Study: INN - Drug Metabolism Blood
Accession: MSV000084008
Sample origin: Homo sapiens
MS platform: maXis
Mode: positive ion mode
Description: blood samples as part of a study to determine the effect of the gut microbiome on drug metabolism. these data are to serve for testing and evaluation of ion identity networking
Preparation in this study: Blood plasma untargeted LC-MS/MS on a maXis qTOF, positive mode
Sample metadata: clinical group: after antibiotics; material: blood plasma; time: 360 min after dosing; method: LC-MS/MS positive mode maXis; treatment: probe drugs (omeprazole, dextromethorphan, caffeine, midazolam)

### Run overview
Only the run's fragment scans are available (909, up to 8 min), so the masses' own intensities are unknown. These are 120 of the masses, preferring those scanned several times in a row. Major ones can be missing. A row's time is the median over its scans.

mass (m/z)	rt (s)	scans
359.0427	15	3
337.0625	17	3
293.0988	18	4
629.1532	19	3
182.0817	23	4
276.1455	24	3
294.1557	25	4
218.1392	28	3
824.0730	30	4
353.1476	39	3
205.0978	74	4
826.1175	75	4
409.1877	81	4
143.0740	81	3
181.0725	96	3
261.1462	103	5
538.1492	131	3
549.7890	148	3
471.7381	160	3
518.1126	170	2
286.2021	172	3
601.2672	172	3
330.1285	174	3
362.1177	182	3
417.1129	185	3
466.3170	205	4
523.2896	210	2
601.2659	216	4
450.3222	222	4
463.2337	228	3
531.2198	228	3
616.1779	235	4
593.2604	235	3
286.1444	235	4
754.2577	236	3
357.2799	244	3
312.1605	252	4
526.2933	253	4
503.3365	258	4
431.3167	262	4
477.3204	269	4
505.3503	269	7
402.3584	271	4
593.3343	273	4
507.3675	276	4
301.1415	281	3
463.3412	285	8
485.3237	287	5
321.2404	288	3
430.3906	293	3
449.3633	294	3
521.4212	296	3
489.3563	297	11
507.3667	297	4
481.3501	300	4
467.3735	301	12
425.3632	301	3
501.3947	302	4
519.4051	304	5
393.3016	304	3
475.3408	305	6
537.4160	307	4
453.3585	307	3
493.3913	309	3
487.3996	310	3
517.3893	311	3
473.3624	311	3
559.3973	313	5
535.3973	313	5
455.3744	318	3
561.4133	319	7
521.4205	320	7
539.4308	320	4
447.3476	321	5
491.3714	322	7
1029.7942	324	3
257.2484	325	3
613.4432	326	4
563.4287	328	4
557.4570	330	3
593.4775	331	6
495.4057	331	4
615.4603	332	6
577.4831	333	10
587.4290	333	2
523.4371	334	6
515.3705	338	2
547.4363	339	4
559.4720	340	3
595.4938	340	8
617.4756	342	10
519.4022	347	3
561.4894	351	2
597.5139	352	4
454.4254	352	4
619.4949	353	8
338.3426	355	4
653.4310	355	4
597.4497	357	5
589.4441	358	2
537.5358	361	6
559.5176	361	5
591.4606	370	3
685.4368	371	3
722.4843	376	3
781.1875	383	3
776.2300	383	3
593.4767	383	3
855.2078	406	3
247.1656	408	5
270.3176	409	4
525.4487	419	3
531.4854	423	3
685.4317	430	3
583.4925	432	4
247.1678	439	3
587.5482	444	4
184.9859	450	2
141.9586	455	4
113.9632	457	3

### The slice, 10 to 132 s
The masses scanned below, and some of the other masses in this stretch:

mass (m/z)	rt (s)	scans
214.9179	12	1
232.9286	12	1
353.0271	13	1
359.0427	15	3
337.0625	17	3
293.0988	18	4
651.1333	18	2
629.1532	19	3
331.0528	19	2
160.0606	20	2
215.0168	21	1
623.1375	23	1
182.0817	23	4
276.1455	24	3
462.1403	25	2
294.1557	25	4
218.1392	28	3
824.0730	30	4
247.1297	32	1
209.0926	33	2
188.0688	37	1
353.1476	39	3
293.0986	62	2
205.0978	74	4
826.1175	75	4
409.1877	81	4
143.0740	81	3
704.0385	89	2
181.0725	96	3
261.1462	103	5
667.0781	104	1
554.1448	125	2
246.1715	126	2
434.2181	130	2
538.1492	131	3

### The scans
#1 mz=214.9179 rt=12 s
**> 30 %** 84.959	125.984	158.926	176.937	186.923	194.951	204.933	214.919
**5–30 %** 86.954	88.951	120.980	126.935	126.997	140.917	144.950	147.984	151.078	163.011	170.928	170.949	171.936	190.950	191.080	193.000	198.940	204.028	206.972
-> Reads as inorganic or metal-containing ion. Confidence 0.80.

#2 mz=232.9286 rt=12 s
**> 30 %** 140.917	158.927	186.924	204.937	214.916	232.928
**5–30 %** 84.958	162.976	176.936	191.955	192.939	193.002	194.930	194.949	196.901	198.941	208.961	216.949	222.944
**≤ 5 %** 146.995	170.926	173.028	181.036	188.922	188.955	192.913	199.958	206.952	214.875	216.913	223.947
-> Reads as inorganic or metal-containing ion. Confidence 0.65.

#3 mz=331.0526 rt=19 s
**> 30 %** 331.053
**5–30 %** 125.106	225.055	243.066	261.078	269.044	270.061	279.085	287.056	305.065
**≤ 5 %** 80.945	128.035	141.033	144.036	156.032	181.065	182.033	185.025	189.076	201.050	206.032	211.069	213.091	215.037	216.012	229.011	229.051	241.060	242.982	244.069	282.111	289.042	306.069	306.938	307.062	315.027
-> Precursor loses C2H2O to 289.042. Low-mass fragments fit 128.035 C5H6NO3+.

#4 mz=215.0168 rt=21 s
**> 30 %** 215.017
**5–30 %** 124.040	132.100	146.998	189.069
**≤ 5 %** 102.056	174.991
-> Tentative composition C6H8NaO7+. A better scan would help confirm this.

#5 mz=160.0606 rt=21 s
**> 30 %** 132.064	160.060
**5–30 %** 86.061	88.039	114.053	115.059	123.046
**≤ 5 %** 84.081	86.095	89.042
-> The ion is C6H10NO4+. A better scan would help confirm this.

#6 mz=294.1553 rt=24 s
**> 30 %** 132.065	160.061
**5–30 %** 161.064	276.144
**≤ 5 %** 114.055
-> Ion C12H24NO7+, likely [M+H]+ of C12H23NO7; structure open. Confidence 0.77.
Annotated peaks: 276.144 C12H22NO6+; 160.061 C6H10NO4+; 132.065 C5H10NO3+

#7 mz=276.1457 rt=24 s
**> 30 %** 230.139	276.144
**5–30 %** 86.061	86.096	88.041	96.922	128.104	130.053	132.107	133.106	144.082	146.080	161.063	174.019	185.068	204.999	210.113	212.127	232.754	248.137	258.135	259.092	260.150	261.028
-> The ion is C12H22NO6+. A better scan would help confirm this.

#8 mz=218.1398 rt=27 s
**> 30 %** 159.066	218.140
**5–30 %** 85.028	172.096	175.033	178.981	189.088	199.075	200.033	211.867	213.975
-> The ion is C10H20NO4+. A better scan would help confirm this.

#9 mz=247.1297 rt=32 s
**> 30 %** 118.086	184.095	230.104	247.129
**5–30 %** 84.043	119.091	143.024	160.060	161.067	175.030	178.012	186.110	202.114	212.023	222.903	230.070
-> The ion is C10H19N2O5+. A better scan would help confirm this.

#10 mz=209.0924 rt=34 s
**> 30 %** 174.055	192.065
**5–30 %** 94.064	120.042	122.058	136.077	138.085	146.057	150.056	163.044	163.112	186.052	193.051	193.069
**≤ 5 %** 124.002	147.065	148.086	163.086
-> [M+H]+ of C10H12N2O3: Kynurenine, Nc1ccccc1C(=O)CC(N)C(=O)O. A better scan would help confirm this. Confidence 0.93.
Annotated peaks: 192.065 C10H10NO3+; 174.055 C10H8NO2+; 163.086 C9H11N2O+; 150.056 C8H8NO2+
Candidates for C10H12N2O3 [M+H]+, with the chance of each: Kynurenine, Nc1ccccc1C(=O)CC(N)C(=O)O (93%); not listed (7%)

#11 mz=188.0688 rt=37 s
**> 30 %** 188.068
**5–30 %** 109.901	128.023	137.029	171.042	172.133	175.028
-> Tentatively 2-ethoxybenzamide, CCOc1ccccc1C(N)=O (C9H11NO2, [M+Na]+).

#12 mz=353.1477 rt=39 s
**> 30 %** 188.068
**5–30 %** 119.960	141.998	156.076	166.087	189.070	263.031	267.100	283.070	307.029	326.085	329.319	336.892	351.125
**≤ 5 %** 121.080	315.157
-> Elutes with scan 11, and together they fit one molecule, C9H11NO2, as [M+Na]+ there and [2M+Na]+ here. That would make the ion C18H22N2NaO4+.
Annotated peaks: 283.070 C13H12N2NaO4+; 188.068 C9H11NNaO2+; 166.087 C9H12NO2+

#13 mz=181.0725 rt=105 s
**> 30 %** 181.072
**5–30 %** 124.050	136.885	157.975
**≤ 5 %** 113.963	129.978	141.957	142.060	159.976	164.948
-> Tentatively Theophylline, Cn1c(=O)c2[nH]cnc2n(C)c1=O (C7H8N4O2, [M+H]+).

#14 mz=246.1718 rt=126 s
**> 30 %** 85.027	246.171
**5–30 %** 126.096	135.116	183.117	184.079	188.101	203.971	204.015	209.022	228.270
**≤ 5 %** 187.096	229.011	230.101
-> Tentative composition C12H24NO4+. A better scan would help confirm this.

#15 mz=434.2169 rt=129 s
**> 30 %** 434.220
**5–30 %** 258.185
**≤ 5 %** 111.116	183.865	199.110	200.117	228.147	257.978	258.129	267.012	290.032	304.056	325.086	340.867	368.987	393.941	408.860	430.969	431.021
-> Tentatively dextrorphan O-glucuronide, CN1CCC23CCCCC2C1Cc1ccc(OC2OC(C(=O)O)C(O)C(O)C2O)cc13 or a related isomer (C23H31NO7, [M+H]+).

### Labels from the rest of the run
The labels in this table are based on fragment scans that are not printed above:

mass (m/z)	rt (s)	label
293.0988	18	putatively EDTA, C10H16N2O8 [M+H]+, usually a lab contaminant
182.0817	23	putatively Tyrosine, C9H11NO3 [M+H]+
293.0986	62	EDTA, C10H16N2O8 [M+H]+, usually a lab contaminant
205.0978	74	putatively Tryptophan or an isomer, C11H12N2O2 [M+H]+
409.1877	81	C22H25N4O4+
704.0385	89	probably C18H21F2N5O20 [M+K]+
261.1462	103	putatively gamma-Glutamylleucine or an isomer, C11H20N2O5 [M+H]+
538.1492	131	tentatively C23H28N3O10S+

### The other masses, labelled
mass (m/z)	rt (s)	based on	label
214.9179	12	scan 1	probably an inorganic or metal-containing ion
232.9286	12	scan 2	probably an inorganic or metal-containing ion
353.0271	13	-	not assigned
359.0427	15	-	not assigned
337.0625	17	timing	probably [M+2Na-H]+ of the molecule that gives 293.0988 (putatively EDTA), usually a lab contaminant
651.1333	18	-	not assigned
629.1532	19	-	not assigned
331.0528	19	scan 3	not assigned
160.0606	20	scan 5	probably C6H10NO4+
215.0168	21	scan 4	tentatively C6H8NaO7+
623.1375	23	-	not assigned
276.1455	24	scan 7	probably C12H22NO6+
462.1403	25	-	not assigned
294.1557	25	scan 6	probably C12H23NO7 [M+H]+
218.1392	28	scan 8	probably C10H20NO4+
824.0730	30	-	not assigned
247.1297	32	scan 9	probably C10H19N2O5+
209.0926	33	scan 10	likely Kynurenine, C10H12N2O3 [M+H]+
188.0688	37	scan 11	tentatively 2-ethoxybenzamide, C9H11NO2 [M+Na]+
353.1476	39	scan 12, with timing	probably [2M+Na]+ of the molecule that gives 188.0688 (tentatively 2-ethoxybenzamide)
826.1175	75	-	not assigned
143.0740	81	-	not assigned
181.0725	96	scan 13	tentatively Theophylline, C7H8N4O2 [M+H]+
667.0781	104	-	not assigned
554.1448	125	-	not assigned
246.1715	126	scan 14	tentatively C12H24NO4+
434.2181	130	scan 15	tentatively dextrorphan O-glucuronide or an isomer, C23H31NO7 [M+H]+

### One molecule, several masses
- At 18 s, 2 masses probably come from one molecule, putatively EDTA (C10H16N2O8), usually a lab contaminant: 293.0988 [M+H]+ and 337.0625 [M+2Na-H]+.
- At 37 s, 2 masses probably come from one molecule, tentatively 2-ethoxybenzamide (C9H11NO2): 188.0688 [M+Na]+ and 353.1476 [2M+Na]+.